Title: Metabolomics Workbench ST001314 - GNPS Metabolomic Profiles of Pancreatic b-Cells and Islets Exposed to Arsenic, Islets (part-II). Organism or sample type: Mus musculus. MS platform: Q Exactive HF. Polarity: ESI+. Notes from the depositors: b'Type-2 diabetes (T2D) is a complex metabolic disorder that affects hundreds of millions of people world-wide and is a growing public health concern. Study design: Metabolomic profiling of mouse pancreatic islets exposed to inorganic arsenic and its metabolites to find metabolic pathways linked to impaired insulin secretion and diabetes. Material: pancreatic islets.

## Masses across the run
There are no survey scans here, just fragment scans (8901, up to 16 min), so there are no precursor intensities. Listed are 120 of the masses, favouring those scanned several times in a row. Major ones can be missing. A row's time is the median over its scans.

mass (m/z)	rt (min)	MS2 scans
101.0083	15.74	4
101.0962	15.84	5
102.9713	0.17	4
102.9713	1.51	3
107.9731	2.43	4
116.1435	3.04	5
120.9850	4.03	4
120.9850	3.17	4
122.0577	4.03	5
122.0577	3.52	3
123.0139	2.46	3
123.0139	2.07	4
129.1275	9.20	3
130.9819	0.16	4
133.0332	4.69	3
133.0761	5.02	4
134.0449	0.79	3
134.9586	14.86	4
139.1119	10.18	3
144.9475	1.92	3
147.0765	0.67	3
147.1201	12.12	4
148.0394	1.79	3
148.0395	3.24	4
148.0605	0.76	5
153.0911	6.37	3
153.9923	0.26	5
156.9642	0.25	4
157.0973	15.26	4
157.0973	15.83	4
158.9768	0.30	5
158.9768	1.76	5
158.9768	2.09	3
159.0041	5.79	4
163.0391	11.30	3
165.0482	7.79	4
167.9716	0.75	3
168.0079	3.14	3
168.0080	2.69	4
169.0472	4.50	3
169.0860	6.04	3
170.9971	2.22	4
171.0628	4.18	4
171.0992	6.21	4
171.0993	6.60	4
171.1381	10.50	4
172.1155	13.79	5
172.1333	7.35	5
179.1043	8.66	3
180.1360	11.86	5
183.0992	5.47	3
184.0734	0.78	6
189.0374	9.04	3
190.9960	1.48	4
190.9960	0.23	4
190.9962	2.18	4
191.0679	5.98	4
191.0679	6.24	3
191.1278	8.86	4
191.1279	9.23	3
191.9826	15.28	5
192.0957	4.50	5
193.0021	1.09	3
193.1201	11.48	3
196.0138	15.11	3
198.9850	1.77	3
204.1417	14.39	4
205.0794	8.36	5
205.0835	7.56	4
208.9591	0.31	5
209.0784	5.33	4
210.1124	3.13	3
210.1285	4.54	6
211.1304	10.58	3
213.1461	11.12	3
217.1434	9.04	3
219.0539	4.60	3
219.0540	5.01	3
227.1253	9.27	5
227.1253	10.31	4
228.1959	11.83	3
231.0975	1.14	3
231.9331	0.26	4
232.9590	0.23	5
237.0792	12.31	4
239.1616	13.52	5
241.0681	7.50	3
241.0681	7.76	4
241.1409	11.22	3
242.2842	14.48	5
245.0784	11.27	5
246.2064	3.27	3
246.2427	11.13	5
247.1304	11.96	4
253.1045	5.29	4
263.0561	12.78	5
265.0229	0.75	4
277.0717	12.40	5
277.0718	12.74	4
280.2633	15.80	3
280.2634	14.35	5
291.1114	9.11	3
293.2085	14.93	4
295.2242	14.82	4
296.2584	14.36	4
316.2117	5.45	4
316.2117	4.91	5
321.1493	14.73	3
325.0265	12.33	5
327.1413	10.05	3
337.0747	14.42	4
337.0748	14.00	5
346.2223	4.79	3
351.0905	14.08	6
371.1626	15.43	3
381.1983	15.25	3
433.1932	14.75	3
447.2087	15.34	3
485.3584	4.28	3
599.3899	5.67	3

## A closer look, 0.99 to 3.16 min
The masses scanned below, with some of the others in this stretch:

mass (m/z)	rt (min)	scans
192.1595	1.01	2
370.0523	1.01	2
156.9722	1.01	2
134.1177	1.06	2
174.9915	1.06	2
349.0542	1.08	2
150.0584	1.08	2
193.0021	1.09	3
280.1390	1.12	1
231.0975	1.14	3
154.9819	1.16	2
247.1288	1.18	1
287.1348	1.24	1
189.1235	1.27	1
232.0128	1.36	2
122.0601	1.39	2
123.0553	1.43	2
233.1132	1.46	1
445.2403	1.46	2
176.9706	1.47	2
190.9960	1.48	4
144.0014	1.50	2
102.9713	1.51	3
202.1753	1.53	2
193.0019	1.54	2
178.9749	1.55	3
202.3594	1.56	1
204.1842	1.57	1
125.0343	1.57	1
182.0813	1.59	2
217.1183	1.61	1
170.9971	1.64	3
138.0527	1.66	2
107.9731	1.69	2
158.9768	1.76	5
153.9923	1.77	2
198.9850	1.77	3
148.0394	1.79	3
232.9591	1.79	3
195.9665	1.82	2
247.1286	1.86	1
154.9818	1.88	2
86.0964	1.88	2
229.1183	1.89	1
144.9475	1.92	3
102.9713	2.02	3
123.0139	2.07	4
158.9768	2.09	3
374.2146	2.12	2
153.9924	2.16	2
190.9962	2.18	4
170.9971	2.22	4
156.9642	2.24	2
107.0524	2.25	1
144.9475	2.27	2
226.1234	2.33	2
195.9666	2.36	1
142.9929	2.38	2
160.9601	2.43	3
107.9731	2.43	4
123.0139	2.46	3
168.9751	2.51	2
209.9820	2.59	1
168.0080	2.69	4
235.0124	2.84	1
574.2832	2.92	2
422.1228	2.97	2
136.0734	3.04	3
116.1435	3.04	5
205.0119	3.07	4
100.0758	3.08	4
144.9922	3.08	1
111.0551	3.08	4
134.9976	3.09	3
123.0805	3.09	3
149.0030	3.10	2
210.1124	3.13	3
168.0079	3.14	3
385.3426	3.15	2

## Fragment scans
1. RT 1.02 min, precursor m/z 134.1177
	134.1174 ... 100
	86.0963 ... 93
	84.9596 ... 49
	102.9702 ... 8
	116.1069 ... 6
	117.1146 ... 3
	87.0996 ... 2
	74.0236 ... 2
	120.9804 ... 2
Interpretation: Composition C6H16NO2+; not identified further. (p = 0.95).
Peak formulas, by exact mass: 86.0963 = C5H12N+ loss of CH4O2; 116.1069 = C6H14NO+ loss of H2O; 134.1174 = precursor

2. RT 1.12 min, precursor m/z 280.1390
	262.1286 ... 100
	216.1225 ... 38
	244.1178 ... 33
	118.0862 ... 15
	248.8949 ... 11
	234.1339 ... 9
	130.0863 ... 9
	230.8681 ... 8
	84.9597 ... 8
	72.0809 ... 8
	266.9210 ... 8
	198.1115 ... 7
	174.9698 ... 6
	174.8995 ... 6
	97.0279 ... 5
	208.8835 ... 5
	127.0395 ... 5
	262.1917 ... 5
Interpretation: C11H22NO7+; most likely C11H21NO7 as [M+H]+. No structure assigned. (p = 0.96). Class: Carboxylic acids and derivatives.
Peak formulas, by exact mass: 72.0809 = C4H10N+; 97.0279 = C5H5O2+; 118.0862 = C5H12NO2+; 127.0395 = C6H7O3+; 130.0863 = C6H12NO2+; 198.1115 = C10H16NO3+; 216.1225 = C10H18NO4+ loss of CH2O2 + H2O; 234.1339 = C10H20NO5+ loss of CH2O2; 244.1178 = C11H18NO5+ loss of 2 H2O; 262.1286 = C11H20NO6+ loss of H2O
Possible structures for C11H21NO7 [M+H]+ (probability): CC(C)C(NCC(=O)C(O)C(O)C(O)CO)C(=O)O 0.09; N-(1-Deoxy-1-fructosyl)valine, CC(C)C(NCC1(O)OC(CO)C(O)C1O)C(=O)O 0.08; N-(1-deoxy-fructopyranos-1-yl)-valine betaine, CC(C)C(NCC1(O)OCC(O)C(O)C1O)C(=O)O 0.06; something else 0.77

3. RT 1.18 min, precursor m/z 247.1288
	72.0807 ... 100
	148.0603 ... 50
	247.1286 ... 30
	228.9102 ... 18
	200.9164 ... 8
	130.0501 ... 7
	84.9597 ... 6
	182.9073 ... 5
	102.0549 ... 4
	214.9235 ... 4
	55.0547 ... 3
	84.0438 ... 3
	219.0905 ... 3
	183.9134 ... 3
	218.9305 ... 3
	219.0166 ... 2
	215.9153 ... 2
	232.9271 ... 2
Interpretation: Ion formula probably C10H19N2O5+. This spectrum alone may not be enough to confirm it. (p = 0.66).
Peak formulas, by exact mass: 72.0807 = C4H10N+; 102.0549 = C4H8NO2+; 130.0501 = C5H8NO3+; 148.0603 = C5H10NO4+ loss of C5H9NO; 247.1286 = precursor
Possible structures for C10H18N2O5 [M+H]+ (probability): gamma-glutamylvaline, CC(C)C(NC(=O)CCC(N)C(=O)O)C(=O)O 0.14; 2-amino-5-[[(1S)-1-carboxybutyl]amino]-5-oxopentanoic acid, CCCC(NC(=O)CCC(N)C(=O)O)C(=O)O 0.09; something else 0.77

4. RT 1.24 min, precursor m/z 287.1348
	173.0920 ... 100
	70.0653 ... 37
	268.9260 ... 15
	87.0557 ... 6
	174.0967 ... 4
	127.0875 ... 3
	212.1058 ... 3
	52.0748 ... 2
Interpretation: Likely NCC(=O)NCC(=O)N1CCCC1C(=O)NCC(=O)O or a close isomer (C11H18N4O5, [M+H]+). (p = 0.77). Class: Polypeptides.
Peak formulas, by exact mass: 70.0653 = C4H8N+; 87.0557 = C3H7N2O+; 173.0920 = C7H13N2O3+

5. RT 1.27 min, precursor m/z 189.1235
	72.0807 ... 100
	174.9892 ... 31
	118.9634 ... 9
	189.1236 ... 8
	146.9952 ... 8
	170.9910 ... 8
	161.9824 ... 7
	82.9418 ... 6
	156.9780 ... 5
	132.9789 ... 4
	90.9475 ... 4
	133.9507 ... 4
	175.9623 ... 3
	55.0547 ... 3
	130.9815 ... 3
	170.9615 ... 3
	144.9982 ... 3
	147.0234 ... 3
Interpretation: C8H17N2O3+; most likely C8H16N2O3 as [M+H]+. No structure assigned. (p = 0.93).
Peak formulas, by exact mass: 72.0807 = C4H10N+; 189.1236 = precursor
Possible structures for C8H16N2O3 [M+H]+ (probability): Val-L-Ala, CC(NC(=O)C(N)C(C)C)C(=O)O 0.11; something else 0.89

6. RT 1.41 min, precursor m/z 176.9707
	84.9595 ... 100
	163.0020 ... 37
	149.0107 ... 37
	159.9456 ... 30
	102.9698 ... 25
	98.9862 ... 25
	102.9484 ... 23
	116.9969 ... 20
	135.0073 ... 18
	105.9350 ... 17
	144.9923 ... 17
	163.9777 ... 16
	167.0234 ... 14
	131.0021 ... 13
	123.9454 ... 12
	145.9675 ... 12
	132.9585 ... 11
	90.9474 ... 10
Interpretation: Reads as inorganic or metal-containing ion. (p = 0.80)

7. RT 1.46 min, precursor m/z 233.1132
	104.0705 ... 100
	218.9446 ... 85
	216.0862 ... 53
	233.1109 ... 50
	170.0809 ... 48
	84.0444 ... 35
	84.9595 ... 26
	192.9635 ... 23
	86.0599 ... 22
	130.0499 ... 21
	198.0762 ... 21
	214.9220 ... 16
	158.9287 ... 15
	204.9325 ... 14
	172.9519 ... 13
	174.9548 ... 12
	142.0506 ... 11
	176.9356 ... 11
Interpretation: C9H17N2O5+; most likely C9H16N2O5 as [M+H]+. No structure assigned. (p = 0.99). Class: Carboxylic acids and derivatives.
Peak formulas, by exact mass: 84.0444 = C4H6NO+; 86.0599 = C4H8NO+; 104.0705 = C4H10NO2+; 130.0499 = C5H8NO3+; 142.0506 = C6H8NO3+ loss of C3H9NO2; 170.0809 = C8H12NO3+ loss of CH5NO2; 198.0762 = C9H12NO4+ loss of H2O + NH3; 216.0862 = C9H14NO5+ loss of NH3; 233.1109 = precursor
Possible structures for C9H16N2O5 [M+H]+ (probability): gamma-Glutamyl-GABA, NC(CCC(=O)NCCCC(=O)O)C(=O)O 0.20; CC(CNC(=O)CCC(N)C(=O)O)C(=O)O 0.11; something else 0.69

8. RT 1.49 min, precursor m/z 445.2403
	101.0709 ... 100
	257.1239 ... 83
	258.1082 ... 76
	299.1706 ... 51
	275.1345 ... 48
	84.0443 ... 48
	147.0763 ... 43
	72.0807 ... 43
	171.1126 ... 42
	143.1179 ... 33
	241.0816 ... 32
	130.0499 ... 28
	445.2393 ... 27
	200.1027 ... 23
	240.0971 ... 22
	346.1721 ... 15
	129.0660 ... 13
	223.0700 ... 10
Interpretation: C18H33N6O7+; most likely C18H32N6O7 as [M+H]+. No structure assigned. (p = 1.00). Class: Polypeptides.
Peak formulas, by exact mass: 72.0807 = C4H10N+; 84.0443 = C4H6NO+; 101.0709 = C4H9N2O+; 129.0660 = C5H9N2O2+; 130.0499 = C5H8NO3+; 143.1179 = C7H15N2O+; 147.0763 = C5H11N2O3+; 171.1126 = C8H15N2O2+; 200.1027 = C8H14N3O3+; 223.0700 = C8H9N5O3+•; 240.0971 = C10H14N3O4+; 241.0816 = C10H13N2O5+; 257.1239 = C10H17N4O4+; 258.1082 = C10H16N3O5+; 275.1345 = C10H19N4O5+; 299.1706 = C13H23N4O4+; 346.1721 = C13H24N5O6+ loss of C5H9NO; 445.2393 = precursor
Possible structures for C18H32N6O7 [M+H]+ (probability): CC(NC(=O)C(N)C(C)C)C(=O)NC(CCC(N)=O)C(=O)NC(CCC(N)=O)C(=O)O (in silico) 0.13; something else 0.87

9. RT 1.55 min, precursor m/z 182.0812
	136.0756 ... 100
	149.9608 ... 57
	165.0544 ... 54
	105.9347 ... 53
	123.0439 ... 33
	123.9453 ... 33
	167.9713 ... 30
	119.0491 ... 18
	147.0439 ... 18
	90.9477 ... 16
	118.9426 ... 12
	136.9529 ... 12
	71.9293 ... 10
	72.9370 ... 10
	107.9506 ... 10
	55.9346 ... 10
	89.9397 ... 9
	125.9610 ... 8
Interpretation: C9H11NO3, seen as [M+H]+; assigned to Tyrosine, NC(Cc1ccc(O)cc1)C(=O)O. Much of the strong signal is not assigned to this ion.

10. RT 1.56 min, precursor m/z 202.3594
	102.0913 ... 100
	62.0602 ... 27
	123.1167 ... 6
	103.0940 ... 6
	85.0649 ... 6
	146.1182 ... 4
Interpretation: Not annotated.

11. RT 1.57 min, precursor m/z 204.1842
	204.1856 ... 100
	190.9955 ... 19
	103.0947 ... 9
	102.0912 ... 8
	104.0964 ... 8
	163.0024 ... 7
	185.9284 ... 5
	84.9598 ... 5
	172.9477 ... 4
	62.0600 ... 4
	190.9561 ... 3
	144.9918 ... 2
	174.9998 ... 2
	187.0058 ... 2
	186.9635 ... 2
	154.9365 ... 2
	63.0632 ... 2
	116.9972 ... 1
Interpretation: Unassigned.

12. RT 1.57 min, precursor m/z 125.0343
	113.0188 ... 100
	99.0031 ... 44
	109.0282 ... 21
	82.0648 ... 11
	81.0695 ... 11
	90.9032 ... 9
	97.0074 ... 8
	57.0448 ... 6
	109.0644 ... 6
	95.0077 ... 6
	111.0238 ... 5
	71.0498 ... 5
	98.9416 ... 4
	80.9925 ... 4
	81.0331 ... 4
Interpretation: No confident match or formula.

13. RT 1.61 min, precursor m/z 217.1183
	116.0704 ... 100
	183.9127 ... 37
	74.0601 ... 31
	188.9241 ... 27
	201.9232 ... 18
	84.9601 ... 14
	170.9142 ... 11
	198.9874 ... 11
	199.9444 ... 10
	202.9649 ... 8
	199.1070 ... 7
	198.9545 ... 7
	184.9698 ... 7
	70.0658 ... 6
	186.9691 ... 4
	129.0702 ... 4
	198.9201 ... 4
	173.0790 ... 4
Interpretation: C9H17N2O4+; most likely C9H16N2O4 as [M+H]+. No structure assigned. (p = 0.98). Class: Carboxylic acids and derivatives.
Peak formulas, by exact mass: 70.0658 = C4H8N+; 74.0601 = C3H8NO+; 116.0704 = C5H10NO2+; 199.1070 = C9H15N2O3+ loss of H2O
Possible structures for C9H16N2O4 [M+H]+ (probability): H-thr-pro-oh, CC(O)C(N)C(=O)N1CCCC1C(=O)O 0.19; something else 0.81

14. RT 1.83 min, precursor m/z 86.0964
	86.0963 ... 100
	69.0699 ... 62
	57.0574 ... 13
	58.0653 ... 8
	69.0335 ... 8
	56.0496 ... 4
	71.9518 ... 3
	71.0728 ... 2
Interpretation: Composition C5H12N+; not identified further. (p = 1.00).
Peak formulas, by exact mass: 56.0496 = C3H6N+ loss of C2H6; 58.0653 = C3H8N+ loss of C2H4; 69.0699 = C5H9+ loss of NH3; 86.0963 = precursor

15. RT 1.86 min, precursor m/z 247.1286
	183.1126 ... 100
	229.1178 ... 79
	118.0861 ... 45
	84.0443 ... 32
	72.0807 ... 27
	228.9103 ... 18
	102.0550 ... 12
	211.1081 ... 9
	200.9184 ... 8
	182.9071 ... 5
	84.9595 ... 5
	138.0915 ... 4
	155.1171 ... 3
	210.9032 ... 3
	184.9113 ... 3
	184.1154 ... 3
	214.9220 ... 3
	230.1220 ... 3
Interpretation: [M+H]+ of C10H18N2O5; a weak lead is H-glu-val-oh, CC(C)C(NC(=O)C(N)CCC(=O)O)C(=O)O or something close to it. (p = 0.64). Class: Carboxylic acids and derivatives.
Peak formulas, by exact mass: 72.0807 = C4H10N+; 84.0443 = C4H6NO+; 102.0550 = C4H8NO2+; 118.0861 = C5H12NO2+; 183.1126 = C9H15N2O2+ loss of CH2O2 + H2O; 211.1081 = C10H15N2O3+ loss of 2 H2O; 229.1178 = C10H17N2O4+ loss of H2O

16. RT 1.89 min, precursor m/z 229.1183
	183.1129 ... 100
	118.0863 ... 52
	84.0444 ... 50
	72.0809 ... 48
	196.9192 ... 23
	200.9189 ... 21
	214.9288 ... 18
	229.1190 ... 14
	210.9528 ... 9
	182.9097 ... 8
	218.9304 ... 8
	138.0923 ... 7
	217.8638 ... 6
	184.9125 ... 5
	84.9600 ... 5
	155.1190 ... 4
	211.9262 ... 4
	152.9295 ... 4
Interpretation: Elutes with scan 15, and together they fit one molecule, C10H18N2O5, as [M+H]+ there and [M+H-H2O]+ here. The ion is then C10H17N2O4+.
Peak formulas, by exact mass: 72.0809 = C4H10N+; 84.0444 = C4H6NO+; 118.0863 = C5H12NO2+; 183.1129 = C9H15N2O2+ loss of CH2O2; 229.1190 = precursor
Possible structures (probability): Pyroglutamylvaline, CC(C)C(NC(=O)C1CCC(=O)N1)C(=O)O as [M+H]+ 0.18; H-glu-val-oh, CC(C)C(NC(=O)C(N)CCC(=O)O)C(=O)O as [M+H-H2O]+ 0.05; something else 0.77

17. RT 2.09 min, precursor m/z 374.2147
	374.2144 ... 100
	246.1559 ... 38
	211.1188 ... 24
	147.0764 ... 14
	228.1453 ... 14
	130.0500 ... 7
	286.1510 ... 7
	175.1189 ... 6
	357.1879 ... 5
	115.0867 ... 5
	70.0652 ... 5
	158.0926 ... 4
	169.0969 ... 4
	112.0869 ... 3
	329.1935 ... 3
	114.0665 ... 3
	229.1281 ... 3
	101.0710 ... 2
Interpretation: C14H28N7O5+; most likely C14H27N7O5 as [M+H]+. No structure assigned. (p = 1.00). Class: Polypeptides.
Peak formulas, by exact mass: 70.0652 = C4H8N+; 101.0710 = C4H9N2O+; 112.0869 = C5H10N3+; 114.0665 = C4H8N3O+; 115.0867 = C5H11N2O+; 130.0500 = C5H8NO3+; 147.0764 = C5H11N2O3+; 158.0926 = C6H12N3O2+; 169.0969 = C8H13N2O2+; 175.1189 = C6H15N4O2+; 211.1188 = C9H15N4O2+; 228.1453 = C9H18N5O2+; 246.1559 = C9H20N5O3+; 286.1510 = C11H20N5O4+ loss of C3H8N2O; 329.1935 = C13H25N6O4+ loss of CH3NO; 357.1879 = C14H25N6O5+ loss of NH3; 374.2144 = precursor
Possible structures for C14H27N7O5 [M+H]+ (probability): Ala-Arg-Gln, CC(N)C(=O)NC(CCCN=C(N)N)C(=O)NC(CCC(N)=O)C(=O)O 0.43; something else 0.57

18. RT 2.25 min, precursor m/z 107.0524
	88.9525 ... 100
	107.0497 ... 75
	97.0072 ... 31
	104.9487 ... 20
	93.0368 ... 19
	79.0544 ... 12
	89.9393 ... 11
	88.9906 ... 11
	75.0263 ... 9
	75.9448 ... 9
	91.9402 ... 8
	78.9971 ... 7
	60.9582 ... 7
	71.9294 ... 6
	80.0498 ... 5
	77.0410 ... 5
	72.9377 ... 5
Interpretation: No confident match or formula.

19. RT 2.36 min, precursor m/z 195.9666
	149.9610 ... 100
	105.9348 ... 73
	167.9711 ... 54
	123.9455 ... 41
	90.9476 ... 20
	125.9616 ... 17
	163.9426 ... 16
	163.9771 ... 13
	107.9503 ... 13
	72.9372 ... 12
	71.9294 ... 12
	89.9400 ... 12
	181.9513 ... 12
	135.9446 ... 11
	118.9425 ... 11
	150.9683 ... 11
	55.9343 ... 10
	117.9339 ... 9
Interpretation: Reads as inorganic or metal-containing ion. (p = 0.80)

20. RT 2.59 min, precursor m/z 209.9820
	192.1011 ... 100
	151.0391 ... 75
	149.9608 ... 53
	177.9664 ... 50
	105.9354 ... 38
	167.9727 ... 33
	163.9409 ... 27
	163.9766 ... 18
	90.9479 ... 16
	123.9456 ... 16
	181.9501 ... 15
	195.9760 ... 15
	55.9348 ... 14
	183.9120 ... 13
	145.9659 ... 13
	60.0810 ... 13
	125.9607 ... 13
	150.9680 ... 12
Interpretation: Reads as inorganic or metal-containing ion. (p = 0.65)

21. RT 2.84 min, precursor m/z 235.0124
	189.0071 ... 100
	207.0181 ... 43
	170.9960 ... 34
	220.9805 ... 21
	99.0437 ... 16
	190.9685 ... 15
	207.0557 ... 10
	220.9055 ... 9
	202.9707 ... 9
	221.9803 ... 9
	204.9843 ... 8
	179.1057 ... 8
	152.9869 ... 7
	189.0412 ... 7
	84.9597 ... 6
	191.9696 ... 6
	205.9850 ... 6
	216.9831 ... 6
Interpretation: Precursor loses CO to 207.0181, CH2O2 to 189.0071, CH2O2 + H2O to 170.9960.

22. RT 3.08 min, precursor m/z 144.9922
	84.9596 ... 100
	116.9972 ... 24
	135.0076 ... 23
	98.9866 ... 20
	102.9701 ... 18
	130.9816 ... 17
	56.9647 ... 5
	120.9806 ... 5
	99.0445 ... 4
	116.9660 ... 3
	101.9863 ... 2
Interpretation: Reads as inorganic or metal-containing ion. (p = 0.80)

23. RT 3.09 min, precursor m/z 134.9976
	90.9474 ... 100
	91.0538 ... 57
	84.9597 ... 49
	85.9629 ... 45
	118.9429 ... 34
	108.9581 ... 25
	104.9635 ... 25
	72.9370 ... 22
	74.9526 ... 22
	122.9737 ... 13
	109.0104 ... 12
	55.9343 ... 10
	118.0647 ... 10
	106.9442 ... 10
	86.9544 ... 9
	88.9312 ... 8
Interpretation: Reads as inorganic or metal-containing ion. (p = 0.80)

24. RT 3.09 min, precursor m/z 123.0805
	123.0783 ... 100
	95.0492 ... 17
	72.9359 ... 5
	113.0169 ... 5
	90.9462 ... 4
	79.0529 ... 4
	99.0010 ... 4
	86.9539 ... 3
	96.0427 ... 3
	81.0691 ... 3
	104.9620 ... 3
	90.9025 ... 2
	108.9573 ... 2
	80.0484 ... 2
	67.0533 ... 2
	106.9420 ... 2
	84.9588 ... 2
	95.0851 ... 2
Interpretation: Precursor loses CO to 95.0851, C2H4 to 95.0492, C2H2O to 81.0691.

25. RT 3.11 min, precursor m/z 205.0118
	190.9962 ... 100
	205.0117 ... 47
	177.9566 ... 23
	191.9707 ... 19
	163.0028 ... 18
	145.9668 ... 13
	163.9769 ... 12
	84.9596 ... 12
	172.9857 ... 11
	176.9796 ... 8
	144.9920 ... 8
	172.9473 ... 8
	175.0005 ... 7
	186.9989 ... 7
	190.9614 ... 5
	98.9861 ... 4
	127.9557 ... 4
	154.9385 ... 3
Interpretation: Reads as inorganic or metal-containing ion. (p = 0.80)

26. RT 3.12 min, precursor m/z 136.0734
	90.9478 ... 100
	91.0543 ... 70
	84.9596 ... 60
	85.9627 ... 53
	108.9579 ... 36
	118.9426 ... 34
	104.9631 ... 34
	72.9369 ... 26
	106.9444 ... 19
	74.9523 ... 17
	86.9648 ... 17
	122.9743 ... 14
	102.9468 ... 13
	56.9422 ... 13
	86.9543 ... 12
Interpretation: Reads as inorganic or metal-containing ion. (p = 0.80)

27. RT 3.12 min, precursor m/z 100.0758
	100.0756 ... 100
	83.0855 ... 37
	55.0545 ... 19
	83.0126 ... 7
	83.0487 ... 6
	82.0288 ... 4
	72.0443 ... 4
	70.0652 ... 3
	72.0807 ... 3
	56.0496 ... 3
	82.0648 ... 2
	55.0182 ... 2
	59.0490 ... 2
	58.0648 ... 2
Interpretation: Composition C5H10NO+; not identified further. Possibly formed in the source.

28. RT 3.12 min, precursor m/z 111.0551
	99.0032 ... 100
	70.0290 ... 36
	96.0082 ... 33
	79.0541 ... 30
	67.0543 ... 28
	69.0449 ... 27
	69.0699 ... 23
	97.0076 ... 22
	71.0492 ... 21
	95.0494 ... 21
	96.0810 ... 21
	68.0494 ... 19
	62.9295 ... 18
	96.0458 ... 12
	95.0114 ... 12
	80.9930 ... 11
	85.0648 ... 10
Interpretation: Precursor loses C2H2O to 69.0449, HNCO to 68.0494.

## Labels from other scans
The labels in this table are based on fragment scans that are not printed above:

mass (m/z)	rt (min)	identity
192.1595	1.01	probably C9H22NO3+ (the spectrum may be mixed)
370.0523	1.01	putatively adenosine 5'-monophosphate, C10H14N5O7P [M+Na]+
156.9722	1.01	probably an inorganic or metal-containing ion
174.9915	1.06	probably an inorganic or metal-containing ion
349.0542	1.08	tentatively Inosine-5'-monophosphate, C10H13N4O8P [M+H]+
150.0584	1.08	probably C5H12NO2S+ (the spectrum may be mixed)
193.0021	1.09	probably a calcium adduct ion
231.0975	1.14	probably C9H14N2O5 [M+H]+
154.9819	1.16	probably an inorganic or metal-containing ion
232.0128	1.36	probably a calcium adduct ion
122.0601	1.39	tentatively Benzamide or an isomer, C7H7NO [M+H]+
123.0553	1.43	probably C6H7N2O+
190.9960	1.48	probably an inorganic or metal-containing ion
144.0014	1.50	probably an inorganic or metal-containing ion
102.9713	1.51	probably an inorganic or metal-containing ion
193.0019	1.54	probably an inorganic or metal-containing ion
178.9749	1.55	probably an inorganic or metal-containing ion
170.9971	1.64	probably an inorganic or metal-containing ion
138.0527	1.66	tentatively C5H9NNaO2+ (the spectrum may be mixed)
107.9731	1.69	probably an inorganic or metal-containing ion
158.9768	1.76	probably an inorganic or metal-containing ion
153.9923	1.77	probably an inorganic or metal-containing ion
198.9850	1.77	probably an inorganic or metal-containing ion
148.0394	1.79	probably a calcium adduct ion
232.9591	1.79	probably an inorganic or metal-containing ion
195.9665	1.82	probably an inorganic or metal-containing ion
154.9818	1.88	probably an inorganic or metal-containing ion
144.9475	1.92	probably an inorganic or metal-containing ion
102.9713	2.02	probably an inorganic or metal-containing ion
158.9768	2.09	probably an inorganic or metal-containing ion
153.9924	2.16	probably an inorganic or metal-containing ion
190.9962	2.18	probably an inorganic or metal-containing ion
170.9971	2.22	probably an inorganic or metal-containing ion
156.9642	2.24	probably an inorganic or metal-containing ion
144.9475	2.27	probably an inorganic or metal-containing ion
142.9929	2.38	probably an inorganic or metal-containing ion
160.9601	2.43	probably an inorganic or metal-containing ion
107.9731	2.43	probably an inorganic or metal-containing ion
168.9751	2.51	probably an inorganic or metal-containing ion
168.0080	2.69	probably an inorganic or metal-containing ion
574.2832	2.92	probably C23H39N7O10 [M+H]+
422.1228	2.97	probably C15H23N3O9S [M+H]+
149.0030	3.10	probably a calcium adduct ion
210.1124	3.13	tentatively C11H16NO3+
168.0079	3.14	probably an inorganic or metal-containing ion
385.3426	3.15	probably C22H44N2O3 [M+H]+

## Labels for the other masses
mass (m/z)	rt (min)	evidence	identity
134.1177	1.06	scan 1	C6H16NO2+
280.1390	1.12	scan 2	probably C11H21NO7 [M+H]+
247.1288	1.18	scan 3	tentatively C10H19N2O5+
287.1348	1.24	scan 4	likely NCC(=O)NCC(=O)N1CCCC1C(=O)NCC(=O)O or an isomer, C11H18N4O5 [M+H]+
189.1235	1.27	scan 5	probably C8H16N2O3 [M+H]+
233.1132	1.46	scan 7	probably C9H16N2O5 [M+H]+
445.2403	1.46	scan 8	probably C18H32N6O7 [M+H]+
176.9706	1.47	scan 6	probably an inorganic or metal-containing ion
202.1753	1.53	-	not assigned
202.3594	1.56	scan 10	not assigned
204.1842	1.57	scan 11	not assigned
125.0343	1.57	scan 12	not assigned
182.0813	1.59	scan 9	likely Tyrosine, C9H11NO3 [M+H]+ (the spectrum may be mixed)
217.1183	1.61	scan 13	probably C9H16N2O4 [M+H]+
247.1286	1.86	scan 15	tentatively H-glu-val-oh or an isomer, C10H18N2O5 [M+H]+
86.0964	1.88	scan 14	C5H12N+
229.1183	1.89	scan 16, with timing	probably [M+H-H2O]+ of the molecule that gives 247.1286 (tentatively H-glu-val-oh or an isomer)
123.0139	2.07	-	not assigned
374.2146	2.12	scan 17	probably C14H27N7O5 [M+H]+
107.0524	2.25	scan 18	not assigned
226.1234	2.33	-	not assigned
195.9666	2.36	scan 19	probably an inorganic or metal-containing ion
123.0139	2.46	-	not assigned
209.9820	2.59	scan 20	probably an inorganic or metal-containing ion
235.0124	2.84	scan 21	not assigned
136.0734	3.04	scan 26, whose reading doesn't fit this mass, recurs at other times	not assigned (perhaps background, or a peak's tail)
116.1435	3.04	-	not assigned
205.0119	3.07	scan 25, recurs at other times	probably an inorganic or metal-containing ion (perhaps background, or a peak's tail)
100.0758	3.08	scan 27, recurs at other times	probably C5H10NO+ (perhaps background, or a peak's tail)
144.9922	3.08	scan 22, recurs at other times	probably an inorganic or metal-containing ion (perhaps background, or a peak's tail)
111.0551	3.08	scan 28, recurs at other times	not assigned (perhaps background, or a peak's tail)
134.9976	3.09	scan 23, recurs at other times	probably an inorganic or metal-containing ion (perhaps background, or a peak's tail)
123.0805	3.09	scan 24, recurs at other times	not assigned (perhaps background, or a peak's tail)

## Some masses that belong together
- At 1.86 min, 2 masses probably come from one molecule, tentatively H-glu-val-oh or an isomer (C10H18N2O5): 247.1286 [M+H]+ and 229.1183 [M+H-H2O]+.